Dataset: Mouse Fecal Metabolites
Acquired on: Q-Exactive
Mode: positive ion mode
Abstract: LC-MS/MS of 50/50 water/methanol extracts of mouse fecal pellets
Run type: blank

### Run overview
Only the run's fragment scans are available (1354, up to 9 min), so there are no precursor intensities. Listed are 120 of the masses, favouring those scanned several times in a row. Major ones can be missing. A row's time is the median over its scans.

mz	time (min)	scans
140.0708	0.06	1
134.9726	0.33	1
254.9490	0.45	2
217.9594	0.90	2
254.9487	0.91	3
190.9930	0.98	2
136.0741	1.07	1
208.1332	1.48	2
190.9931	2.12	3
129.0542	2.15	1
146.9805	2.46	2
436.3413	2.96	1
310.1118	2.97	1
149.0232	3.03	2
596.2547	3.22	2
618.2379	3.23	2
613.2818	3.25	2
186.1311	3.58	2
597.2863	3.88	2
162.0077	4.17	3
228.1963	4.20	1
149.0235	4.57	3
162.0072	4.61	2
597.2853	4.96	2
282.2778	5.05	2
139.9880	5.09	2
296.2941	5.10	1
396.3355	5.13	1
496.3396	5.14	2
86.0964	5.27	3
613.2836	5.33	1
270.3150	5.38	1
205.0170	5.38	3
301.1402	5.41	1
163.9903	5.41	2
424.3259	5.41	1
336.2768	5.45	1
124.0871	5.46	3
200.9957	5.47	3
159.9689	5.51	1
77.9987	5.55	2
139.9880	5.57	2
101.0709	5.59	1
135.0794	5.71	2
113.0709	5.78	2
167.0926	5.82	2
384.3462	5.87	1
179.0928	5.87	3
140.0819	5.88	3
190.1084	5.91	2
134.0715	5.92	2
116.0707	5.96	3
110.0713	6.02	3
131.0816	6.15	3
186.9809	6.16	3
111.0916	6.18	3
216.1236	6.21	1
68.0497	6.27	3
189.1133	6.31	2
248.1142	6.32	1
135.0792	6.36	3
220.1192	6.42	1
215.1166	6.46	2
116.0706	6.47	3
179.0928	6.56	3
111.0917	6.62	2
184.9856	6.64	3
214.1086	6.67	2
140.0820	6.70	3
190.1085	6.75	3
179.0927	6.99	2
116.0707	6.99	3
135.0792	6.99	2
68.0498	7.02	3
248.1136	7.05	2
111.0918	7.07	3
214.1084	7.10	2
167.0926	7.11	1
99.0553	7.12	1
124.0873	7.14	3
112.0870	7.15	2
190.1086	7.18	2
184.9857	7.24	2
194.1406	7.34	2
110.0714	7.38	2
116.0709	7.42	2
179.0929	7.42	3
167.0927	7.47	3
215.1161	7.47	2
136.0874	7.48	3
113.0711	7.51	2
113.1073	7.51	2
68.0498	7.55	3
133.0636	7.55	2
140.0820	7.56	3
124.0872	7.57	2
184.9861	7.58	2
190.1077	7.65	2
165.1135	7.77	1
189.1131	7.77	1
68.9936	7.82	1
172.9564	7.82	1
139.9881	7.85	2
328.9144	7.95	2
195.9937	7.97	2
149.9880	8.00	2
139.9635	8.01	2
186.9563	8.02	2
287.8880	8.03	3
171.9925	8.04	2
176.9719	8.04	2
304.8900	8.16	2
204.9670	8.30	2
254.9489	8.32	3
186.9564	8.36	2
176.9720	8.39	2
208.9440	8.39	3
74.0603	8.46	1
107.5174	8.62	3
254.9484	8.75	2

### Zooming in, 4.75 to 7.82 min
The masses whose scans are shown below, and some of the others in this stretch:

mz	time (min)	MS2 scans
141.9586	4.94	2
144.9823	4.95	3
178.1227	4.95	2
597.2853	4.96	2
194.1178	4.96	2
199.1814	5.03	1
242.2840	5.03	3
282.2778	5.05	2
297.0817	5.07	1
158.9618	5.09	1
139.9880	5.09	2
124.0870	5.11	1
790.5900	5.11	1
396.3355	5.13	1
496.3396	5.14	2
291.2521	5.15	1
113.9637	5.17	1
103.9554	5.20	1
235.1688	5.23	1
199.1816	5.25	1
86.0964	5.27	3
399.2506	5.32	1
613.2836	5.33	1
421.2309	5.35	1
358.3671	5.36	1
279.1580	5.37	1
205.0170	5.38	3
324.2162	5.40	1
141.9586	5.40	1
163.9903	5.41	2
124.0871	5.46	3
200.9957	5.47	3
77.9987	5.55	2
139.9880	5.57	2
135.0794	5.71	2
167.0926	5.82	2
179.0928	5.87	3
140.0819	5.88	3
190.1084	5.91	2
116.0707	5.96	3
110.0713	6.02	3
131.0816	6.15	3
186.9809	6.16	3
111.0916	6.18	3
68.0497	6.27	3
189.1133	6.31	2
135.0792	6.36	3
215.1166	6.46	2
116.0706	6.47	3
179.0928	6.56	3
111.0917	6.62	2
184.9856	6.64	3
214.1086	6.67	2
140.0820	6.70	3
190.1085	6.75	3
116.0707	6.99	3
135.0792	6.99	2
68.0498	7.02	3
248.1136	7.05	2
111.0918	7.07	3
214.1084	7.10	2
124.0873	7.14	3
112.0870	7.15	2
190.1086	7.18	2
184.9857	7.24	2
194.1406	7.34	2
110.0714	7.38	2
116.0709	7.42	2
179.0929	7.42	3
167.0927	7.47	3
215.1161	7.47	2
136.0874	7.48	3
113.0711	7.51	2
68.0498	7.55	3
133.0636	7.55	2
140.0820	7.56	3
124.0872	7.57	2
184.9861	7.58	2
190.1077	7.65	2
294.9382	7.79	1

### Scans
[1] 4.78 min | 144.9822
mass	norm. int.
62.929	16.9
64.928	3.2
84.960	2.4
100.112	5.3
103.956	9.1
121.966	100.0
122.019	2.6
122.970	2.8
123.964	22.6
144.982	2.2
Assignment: Reads as inorganic or metal-containing ion. Estimated probability 0.80.

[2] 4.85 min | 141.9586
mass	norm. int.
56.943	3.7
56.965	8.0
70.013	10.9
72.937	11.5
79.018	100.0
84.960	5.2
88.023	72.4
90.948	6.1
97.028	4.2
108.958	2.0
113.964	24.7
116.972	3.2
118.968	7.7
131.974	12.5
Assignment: Reads as inorganic or metal-containing ion. Estimated probability 0.80.

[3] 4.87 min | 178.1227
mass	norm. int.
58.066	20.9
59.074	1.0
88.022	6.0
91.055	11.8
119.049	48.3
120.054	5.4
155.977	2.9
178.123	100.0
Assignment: The ion is C11H16NO+. Estimated probability 1.00. Likely class: Benzene and substituted derivatives.
Assigned peaks: 58.066 C3H8N+ | 91.055 C7H7+ (loss of C4H9NO) | 119.049 C8H7O+ (loss of C3H9N) | 178.123 C11H16NO+ precursor
Ranked candidates for C11H16NO [M]+: (3-formylphenyl)methyl-trimethylazanium, C[N+](C)(C)Cc1cccc(C=O)c1, p=0.29 | (2-formylphenyl)methyl-trimethylazanium, C[N+](C)(C)Cc1ccccc1C=O, p=0.27 | trimethyl(phenacyl)azanium, C[N+](C)(C)CC(=O)c1ccccc1, p=0.16 | (4-formylphenyl)methyl-trimethylazanium, C[N+](C)(C)Cc1ccc(C=O)cc1, p=0.04 | something else, p=0.24

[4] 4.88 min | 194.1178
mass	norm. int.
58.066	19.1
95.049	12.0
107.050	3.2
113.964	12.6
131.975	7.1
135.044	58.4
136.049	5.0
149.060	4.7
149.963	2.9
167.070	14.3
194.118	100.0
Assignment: Ion C11H16NO2+, likely [M+H]+ of C11H15NO2; structure open. Estimated probability 0.97.
Assigned peaks: 58.066 C3H8N+ | 95.049 C6H7O+ (loss of C5H9NO) | 107.050 C7H7O+ (loss of C4H9NO) | 135.044 C8H7O2+ (loss of C3H9N) | 149.060 C9H9O2+ (loss of C2H7N) | 194.118 C11H16NO2+ precursor

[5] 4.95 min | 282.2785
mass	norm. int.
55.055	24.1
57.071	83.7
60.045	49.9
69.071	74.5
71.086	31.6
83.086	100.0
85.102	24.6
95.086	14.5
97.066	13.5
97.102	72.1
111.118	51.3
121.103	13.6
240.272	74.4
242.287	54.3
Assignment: [M+H]+ of C18H35NO. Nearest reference: FA 18:1 amide; the fit is partial. Class: fatty acid amide.
Assigned peaks: 57.071 C4H9+ | 69.071 C5H9+ | 71.086 C5H11+ | 83.086 C6H11+ | 95.086 C7H11+ | 97.102 C7H13+ | 111.118 C8H15+ | 121.103 C9H13+

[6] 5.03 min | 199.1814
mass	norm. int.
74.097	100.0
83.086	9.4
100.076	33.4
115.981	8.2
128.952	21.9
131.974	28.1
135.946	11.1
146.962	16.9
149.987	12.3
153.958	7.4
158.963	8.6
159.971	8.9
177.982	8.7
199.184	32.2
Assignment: Ion C11H23N2O+, likely [M+H]+ of C11H22N2O; structure open. Estimated probability 0.91.
Assigned peaks: 74.097 C4H12N+ | 83.086 C6H11+ | 100.076 C5H10NO+ (loss of C6H13N)
Ranked candidates for C11H22N2O [M+H]+: 3-cyclohexyl-1,1-diethylurea, CCN(CC)C(=O)NC1CCCCC1, p=0.16 | 3-(cyclopentylmethyl)-1,1-diethylurea, CCN(CC)C(=O)NCC1CCCC1, p=0.03 | something else, p=0.81

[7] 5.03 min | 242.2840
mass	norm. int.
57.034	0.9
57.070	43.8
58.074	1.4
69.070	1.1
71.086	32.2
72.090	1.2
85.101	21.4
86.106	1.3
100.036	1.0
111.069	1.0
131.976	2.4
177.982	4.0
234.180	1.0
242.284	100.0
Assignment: The ion is C16H36N+. Estimated probability 1.00.
Assigned peaks: 57.070 C4H9+ | 71.086 C5H11+ | 85.101 C6H13+ | 242.284 C16H36N+ precursor

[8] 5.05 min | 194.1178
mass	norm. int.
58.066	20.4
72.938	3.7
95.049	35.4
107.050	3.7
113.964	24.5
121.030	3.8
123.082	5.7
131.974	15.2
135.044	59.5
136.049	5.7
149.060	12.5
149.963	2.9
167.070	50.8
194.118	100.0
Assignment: Ion C11H16NO2+, likely [M+H]+ of C11H15NO2; structure open. Estimated probability 0.74.
Assigned peaks: 58.066 C3H8N+ | 95.049 C6H7O+ (loss of C5H9NO) | 107.050 C7H7O+ (loss of C4H9NO) | 121.030 C7H5O2+ (loss of C4H11N) | 123.082 C8H11O+ (loss of C3H5NO) | 135.044 C8H7O2+ (loss of C3H9N) | 149.060 C9H9O2+ (loss of C2H7N) | 194.118 C11H16NO2+ precursor

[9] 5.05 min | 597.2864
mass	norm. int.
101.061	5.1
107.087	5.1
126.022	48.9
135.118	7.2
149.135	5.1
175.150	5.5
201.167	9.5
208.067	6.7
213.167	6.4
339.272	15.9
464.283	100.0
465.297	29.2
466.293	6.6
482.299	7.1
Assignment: Tentatively Taurochenodeoxycholic acid 3-sulfate, CC(CCC(=O)NCCS(=O)(=O)O)C1CCC2C3C(O)CC4CC(OS(=O)(=O)O)CCC4(C)C3CCC12C (C26H45NO9S2, [M+NH4]+). This scan alone may not settle the call. Estimated probability 0.56.
Assigned peaks: 101.061 C5H9O2+ | 107.087 C8H11+ | 126.022 C2H8NO3S+ | 135.118 C10H15+ | 201.167 C12H25S+ | 213.167 C13H25S+ | 482.299 C23H48NO5S2+
Ranked candidates for C26H45NO9S2 [M+NH4]+: Taurochenodeoxycholic acid 3-sulfate, CC(CCC(=O)NCCS(=O)(=O)O)C1CCC2C3C(O)CC4CC(OS(=O)(=O)O)CCC4(C)C3CCC12C, p=0.56 | taurodeoxycholic acid 3-sulfate, CC(CCC(=O)NCCS(=O)(=O)O)C1CCC2C3CCC4CC(OS(=O)(=O)O)CCC4(C)C3CC(O)C12C, p=0.03 | something else, p=0.41

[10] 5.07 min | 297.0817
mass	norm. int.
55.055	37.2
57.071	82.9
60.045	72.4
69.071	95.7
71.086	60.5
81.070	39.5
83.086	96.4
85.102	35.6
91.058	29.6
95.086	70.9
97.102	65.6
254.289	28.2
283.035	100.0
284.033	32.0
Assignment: Reads as metal adduct ion. This scan alone may not settle the call. Estimated probability 0.75.

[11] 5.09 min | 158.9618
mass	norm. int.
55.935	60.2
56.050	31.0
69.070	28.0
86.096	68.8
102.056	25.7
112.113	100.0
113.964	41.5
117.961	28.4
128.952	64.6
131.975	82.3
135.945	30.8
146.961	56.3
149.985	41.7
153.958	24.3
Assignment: Reads as salt cluster ion. Estimated probability 0.94.

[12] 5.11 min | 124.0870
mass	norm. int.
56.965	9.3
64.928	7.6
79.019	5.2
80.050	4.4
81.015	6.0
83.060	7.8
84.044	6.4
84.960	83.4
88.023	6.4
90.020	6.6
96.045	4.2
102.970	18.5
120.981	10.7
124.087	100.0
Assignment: The ion is C6H10N3+. This scan alone may not settle the call.

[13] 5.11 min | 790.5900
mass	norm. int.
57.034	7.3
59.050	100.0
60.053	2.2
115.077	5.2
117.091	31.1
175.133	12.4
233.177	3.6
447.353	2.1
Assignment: [M+NH4]+ of C39H80O14, probably CC(O)COC(C)COC(C)COC(C)COC(C)COC(C)COC(C)COC(C)COC(C)COC(C)COC(C)COC(C)COC(C)CO. Estimated probability 0.77. Likely class: Organooxygen compounds.
Assigned peaks: 57.034 C3H5O+ | 59.050 C3H7O+ | 115.077 C6H11O2+ | 117.091 C6H13O2+ | 175.133 C9H19O3+
Ranked candidates for C39H80O14 [M+NH4]+: CC(O)COC(C)COC(C)COC(C)COC(C)COC(C)COC(C)COC(C)COC(C)COC(C)COC(C)COC(C)COC(C)CO, p=0.77 | something else, p=0.23

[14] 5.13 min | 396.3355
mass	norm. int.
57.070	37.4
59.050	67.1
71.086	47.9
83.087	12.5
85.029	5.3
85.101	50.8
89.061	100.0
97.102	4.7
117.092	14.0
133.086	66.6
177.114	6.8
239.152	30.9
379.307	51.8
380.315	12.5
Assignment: Ion C20H46NO6+, likely [M+NH4]+ of C20H42O6; structure open. Estimated probability 0.82. Likely class: Organooxygen compounds. This scan alone may not settle the call.
Assigned peaks: 57.070 C4H9+ | 59.050 C3H7O+ | 71.086 C5H11+ | 83.087 C6H11+ | 85.029 C4H5O2+ | 85.101 C6H13+ | 89.061 C4H9O2+ | 97.102 C7H13+ | 117.092 C6H13O2+ | 133.086 C6H13O3+ | 379.307 C20H43O6+ (loss of NH3)
Ranked candidates for C20H42O6 [M+NH4]+: 2-[2-[2-[2-(2-decoxyethoxy)ethoxy]ethoxy]ethoxy]ethanol, CCCCCCCCCCOCCOCCOCCOCCOCCO, p=0.42 | CCCCC(C)CCCCOCCOCCOCCOCCOCCO, p=0.05 | CCCCCCC(C)CCOCCOCCOCCOCCOCCO, p=0.04 | CC(C)CCCCCCCOCCOCCOCCOCCOCCO, p=0.03 | CCCCCC(C)CCCOCCOCCOCCOCCOCCO, p=0.03 | something else, p=0.43

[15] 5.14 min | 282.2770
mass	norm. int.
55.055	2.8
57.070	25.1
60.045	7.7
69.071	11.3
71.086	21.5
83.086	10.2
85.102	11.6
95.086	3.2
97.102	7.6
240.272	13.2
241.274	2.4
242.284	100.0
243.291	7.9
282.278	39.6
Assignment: Tentative composition C18H36NO+. Estimated probability 0.61.
Assigned peaks: 57.070 C4H9+ | 60.045 C2H6NO+ | 69.071 C5H9+ | 71.086 C5H11+ | 83.086 C6H11+ | 85.102 C6H13+ | 97.102 C7H13+ | 282.278 C18H36NO+ precursor
Ranked candidates for C18H37NO2 [M+H-H2O]+: N-[(2S,3R)-3-hydroxyhexadecan-2-yl]acetamide, CCCCCCCCCCCCCC(O)C(C)NC(C)=O, p=0.16 | N-(16-hydroxyhexadecyl)acetamide, CC(=O)NCCCCCCCCCCCCCCCCO, p=0.05 | N-(1-hydroxyhexadecan-2-yl)acetamide, CCCCCCCCCCCCCCC(CO)NC(C)=O, p=0.03 | something else, p=0.76

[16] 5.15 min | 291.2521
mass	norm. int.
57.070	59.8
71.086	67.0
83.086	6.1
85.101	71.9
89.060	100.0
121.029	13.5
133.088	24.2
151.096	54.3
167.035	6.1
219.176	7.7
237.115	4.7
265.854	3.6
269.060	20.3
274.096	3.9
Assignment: [M+H]+ of C16H34O4; probably 2-[2-(2-decoxyethoxy)ethoxy]ethanol, CCCCCCCCCCOCCOCCOCCO or a near isomer. Estimated probability 0.71. Likely class: Organooxygen compounds.
Assigned peaks: 57.070 C4H9+ | 71.086 C5H11+ | 83.086 C6H11+ | 85.101 C6H13+ | 151.096 C6H15O4+

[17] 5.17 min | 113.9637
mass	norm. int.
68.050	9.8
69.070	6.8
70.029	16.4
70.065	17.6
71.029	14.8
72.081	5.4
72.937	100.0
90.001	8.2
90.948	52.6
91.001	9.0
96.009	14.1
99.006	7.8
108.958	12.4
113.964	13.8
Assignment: Probably not a sample metabolite as such: iron adduct ion, FeC2H4NO+. Estimated probability 0.97.

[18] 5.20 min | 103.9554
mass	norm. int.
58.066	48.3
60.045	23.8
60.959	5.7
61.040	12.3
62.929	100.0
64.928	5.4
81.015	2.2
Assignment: No confident formula. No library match.

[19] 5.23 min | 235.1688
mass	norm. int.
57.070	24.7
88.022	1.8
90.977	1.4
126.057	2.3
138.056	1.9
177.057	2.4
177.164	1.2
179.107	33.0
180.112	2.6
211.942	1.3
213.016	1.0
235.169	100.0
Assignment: Tentatively 3,5-Ditert-butyl-4-hydroxybenzaldehyde, CC(C)(C)c1cc(C=O)cc(C(C)(C)C)c1O (C15H22O2, [M+H]+). Estimated probability 0.68.
Assigned peaks: 57.070 C4H9+ | 179.107 C11H15O2+ (loss of C4H8) | 235.169 C15H23O2+ precursor
Ranked candidates for C15H22O2 [M+H]+: 3,5-Ditert-butyl-4-hydroxybenzaldehyde, CC(C)(C)c1cc(C=O)cc(C(C)(C)C)c1O, p=0.68 | 3,5-Di-tert-butylsalicylaldehyde, CC(C)(C)c1cc(C=O)c(O)c(C(C)(C)C)c1, p=0.19 | 3,5-Di-tert-butylbenzoic acid, CC(C)(C)c1cc(C(=O)O)cc(C(C)(C)C)c1, p=0.03 | something else, p=0.10

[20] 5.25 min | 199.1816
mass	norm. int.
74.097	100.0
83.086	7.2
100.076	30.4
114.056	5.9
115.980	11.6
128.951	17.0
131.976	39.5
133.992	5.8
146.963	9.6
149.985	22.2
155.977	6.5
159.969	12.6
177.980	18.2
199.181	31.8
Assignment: Ion C11H23N2O+, likely [M+H]+ of C11H22N2O; structure open. Estimated probability 0.89. Likely class: Organic carbonic acids and derivatives.
Assigned peaks: 74.097 C4H12N+ | 83.086 C6H11+ | 100.076 C5H10NO+ (loss of C6H13N) | 199.181 C11H23N2O+ precursor
Ranked candidates for C11H22N2O [M+H]+: 3-cyclohexyl-1,1-diethylurea, CCN(CC)C(=O)NC1CCCCC1, p=0.16 | 3-(cyclopentylmethyl)-1,1-diethylurea, CCN(CC)C(=O)NCC1CCCC1, p=0.03 | something else, p=0.81

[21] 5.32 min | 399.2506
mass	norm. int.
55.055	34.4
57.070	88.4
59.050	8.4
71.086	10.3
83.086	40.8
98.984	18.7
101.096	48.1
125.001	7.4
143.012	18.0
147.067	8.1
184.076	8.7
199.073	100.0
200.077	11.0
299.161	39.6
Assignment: [M+H]+ of C18H39O7P: Tri(butoxyethyl)phosphate, CCCCOCCOP(=O)(OCCOCCCC)OCCOCCCC. Estimated probability 0.96. Likely class: Organic phosphoric acids and derivatives.
Assigned peaks: 55.055 C4H7+ | 57.070 C4H9+ (*CCCC) | 59.050 C3H7O+ | 71.086 C5H11+ | 83.086 C6H11+ | 98.984 H4O4P+ | 101.096 C6H13O+ (*CCOCCCC) | 125.001 C2H6O4P+ | 147.067 C6H11O4+ | 199.073 C6H16O5P+ | 299.161 C12H28O6P+ (*OP(=O)(OCCOCCCC)OCCOCCCC)
Ranked candidates for C18H39O7P [M+H]+: Tri(butoxyethyl)phosphate, CCCCOCCOP(=O)(OCCOCCCC)OCCOCCCC, p=0.96 | something else, p=0.04

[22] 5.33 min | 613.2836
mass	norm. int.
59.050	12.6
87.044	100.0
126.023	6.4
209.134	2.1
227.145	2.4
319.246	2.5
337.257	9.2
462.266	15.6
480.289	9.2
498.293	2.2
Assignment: Tentatively 3-Sulfocholyltaurine, CC(CCC(=O)NCCS(=O)(=O)O)C1CCC2C3C(O)CC4CC(OS(=O)(=O)O)CCC4(C)C3CC(O)C12C or a related isomer (C26H45NO10S2, [M+NH4]+). Estimated probability 0.51. Likely class: Steroids and steroid derivatives. This scan alone may not settle the call.
Assigned peaks: 59.050 C3H7O+ | 87.044 C4H7O2+ | 126.023 C2H8NO3S+
Ranked candidates for C26H45NO10S2 [M+NH4]+: 3-Sulfocholyltaurine, CC(CCC(=O)NCCS(=O)(=O)O)C1CCC2C3C(O)CC4CC(OS(=O)(=O)O)CCC4(C)C3CC(O)C12C, p=0.13 | CC(CCC(=O)NCCS(=O)(=O)O)C1CCC2C3C(OS(=O)(=O)O)CC4CC(O)CCC4(C)C3CC(O)C12C, p=0.07 | something else, p=0.80

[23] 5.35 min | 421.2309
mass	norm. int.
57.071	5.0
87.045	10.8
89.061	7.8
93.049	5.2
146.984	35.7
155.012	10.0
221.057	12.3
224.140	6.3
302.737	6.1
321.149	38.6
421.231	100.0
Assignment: Comes out with scan 21, and together they fit one molecule, C18H39O7P, as [M+H]+ there and [M+Na]+ here. Tentatively Tri(butoxyethyl)phosphate, CCCCOCCOP(=O)(OCCOCCCC)OCCOCCCC (C18H39O7P, [M+Na]+).

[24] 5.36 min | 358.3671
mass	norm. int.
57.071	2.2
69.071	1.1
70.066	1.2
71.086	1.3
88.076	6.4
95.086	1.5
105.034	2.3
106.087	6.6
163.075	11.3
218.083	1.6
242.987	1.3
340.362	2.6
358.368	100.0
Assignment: The ion is C22H48NO2+. Estimated probability 0.99.
Assigned peaks: 57.071 C4H9+ | 69.071 C5H9+ | 71.086 C5H11+ | 95.086 C7H11+ | 340.362 C22H46NO+ (loss of H2O) | 358.368 C22H48NO2+ precursor

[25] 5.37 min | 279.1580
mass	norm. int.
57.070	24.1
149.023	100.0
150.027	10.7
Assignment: Tentatively Dibutyl phthalate, CCCCOC(=O)c1ccccc1C(=O)OCCCC or a related isomer (C16H22O4, [M+H]+). Estimated probability 0.55. Likely class: Benzene and substituted derivatives.
Assigned peaks: 57.070 C4H9+ | 149.023 C8H5O3+

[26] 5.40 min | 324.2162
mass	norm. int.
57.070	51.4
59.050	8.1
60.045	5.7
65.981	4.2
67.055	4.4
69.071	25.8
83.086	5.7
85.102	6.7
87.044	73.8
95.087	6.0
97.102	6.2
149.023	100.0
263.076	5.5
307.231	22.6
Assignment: Tentative composition C18H30NO4+. Estimated probability 0.81.
Assigned peaks: 57.070 C4H9+ | 59.050 C3H7O+ | 60.045 C2H6NO+ | 67.055 C5H7+ | 69.071 C5H9+ | 83.086 C6H11+ | 85.102 C6H13+ | 87.044 C4H7O2+ | 95.087 C7H11+ | 97.102 C7H13+ | 149.023 C8H5O3+

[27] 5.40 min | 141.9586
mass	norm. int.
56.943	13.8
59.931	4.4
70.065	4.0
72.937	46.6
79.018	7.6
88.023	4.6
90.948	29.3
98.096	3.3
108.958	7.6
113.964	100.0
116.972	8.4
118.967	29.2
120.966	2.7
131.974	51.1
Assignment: Reads as inorganic or metal-containing ion. Estimated probability 0.80.

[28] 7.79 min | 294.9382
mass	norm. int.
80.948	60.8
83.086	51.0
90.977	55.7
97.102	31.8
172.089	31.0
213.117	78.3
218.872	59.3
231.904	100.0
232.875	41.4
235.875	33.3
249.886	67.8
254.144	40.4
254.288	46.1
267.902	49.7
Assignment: Low-mass fragments fit 83.086 C6H11+. No confident formula. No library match.

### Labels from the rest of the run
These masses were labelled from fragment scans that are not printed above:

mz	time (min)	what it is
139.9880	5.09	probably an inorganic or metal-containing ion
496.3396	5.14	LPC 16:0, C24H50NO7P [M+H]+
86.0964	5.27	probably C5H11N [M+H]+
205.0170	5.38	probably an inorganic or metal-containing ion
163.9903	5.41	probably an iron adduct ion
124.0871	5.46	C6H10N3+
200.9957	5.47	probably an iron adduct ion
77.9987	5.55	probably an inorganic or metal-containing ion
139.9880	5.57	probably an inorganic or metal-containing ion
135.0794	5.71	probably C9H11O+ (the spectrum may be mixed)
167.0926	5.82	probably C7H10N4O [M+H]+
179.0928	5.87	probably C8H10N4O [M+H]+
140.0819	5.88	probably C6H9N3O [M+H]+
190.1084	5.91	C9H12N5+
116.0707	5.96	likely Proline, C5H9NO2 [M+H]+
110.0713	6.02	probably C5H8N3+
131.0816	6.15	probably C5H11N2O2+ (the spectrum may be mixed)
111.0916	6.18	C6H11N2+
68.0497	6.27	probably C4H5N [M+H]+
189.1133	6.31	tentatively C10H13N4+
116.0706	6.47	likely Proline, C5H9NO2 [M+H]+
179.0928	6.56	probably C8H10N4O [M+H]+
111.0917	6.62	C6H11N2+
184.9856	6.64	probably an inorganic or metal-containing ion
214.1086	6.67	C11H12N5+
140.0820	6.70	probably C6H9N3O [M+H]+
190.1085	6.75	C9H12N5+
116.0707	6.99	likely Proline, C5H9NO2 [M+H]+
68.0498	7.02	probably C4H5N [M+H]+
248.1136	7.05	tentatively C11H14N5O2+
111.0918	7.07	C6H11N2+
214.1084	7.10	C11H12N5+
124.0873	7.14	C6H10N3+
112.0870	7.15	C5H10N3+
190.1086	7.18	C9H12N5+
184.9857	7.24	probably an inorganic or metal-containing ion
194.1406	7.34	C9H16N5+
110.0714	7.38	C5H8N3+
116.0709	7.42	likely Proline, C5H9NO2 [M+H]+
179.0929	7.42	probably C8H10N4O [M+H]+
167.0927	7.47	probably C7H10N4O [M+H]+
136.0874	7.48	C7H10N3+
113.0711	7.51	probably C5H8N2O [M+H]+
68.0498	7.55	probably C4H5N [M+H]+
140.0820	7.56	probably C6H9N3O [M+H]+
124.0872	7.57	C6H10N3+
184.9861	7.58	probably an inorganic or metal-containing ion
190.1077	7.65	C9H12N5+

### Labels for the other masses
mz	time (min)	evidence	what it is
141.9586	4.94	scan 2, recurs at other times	probably an inorganic or metal-containing ion (perhaps background, or a peak's tail)
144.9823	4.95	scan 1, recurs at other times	probably an inorganic or metal-containing ion (perhaps background, or a peak's tail)
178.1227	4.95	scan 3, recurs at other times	C11H16NO+ (perhaps background, or a peak's tail)
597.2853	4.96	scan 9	tentatively Taurochenodeoxycholic acid 3-sulfate, C26H45NO9S2 [M+NH4]+
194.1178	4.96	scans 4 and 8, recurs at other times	probably C11H15NO2 [M+H]+ (perhaps background, or a peak's tail)
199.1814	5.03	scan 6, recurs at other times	probably C11H22N2O [M+H]+ (perhaps background, or a peak's tail)
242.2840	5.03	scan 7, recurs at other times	C16H36N+ (perhaps background, or a peak's tail)
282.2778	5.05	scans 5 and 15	tentatively FA 18:1 amide or an isomer, C18H35NO [M+H]+, usually a lab contaminant
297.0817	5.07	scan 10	probably a metal adduct ion
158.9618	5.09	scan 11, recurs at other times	probably a salt cluster ion (perhaps background, or a peak's tail)
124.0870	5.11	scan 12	probably C6H10N3+
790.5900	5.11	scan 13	likely CC(O)COC(C)COC(C)COC(C)COC(C)COC(C)COC(C)COC(C)COC(C)COC(C)COC(C)COC(C)COC(C)CO, C39H80O14 [M+NH4]+, usually a lab contaminant
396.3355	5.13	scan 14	probably C20H42O6 [M+NH4]+
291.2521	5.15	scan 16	likely 2-[2-(2-decoxyethoxy)ethoxy]ethanol or an isomer, C16H34O4 [M+H]+, usually a lab contaminant
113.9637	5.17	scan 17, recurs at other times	probably an iron adduct ion (perhaps background, or a peak's tail)
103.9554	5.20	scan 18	not assigned
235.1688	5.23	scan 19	tentatively 3,5-Ditert-butyl-4-hydroxybenzaldehyde, C15H22O2 [M+H]+, usually a lab contaminant
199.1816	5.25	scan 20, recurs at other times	probably C11H22N2O [M+H]+ (perhaps background, or a peak's tail)
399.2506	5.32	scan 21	Tri(butoxyethyl)phosphate, C18H39O7P [M+H]+, usually a lab contaminant
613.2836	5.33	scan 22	tentatively 3-Sulfocholyltaurine or an isomer, C26H45NO10S2 [M+NH4]+
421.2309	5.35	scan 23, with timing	probably [M+Na]+ of the molecule that gives 399.2506 (Tri(butoxyethyl)phosphate), usually a lab contaminant
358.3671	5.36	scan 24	C22H48NO2+
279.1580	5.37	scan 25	tentatively Dibutyl phthalate or an isomer, C16H22O4 [M+H]+, usually a lab contaminant
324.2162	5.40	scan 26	tentatively C18H30NO4+
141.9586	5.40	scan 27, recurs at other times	probably an inorganic or metal-containing ion (perhaps background, or a peak's tail)
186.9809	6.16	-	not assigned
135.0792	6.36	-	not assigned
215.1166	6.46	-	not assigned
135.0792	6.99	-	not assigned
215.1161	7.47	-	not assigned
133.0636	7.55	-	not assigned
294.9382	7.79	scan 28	not assigned

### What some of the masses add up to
- At 5.32 min, 2 masses probably come from one molecule, Tri(butoxyethyl)phosphate (C18H39O7P), usually a lab contaminant: 399.2506 [M+H]+ and 421.2309 [M+Na]+.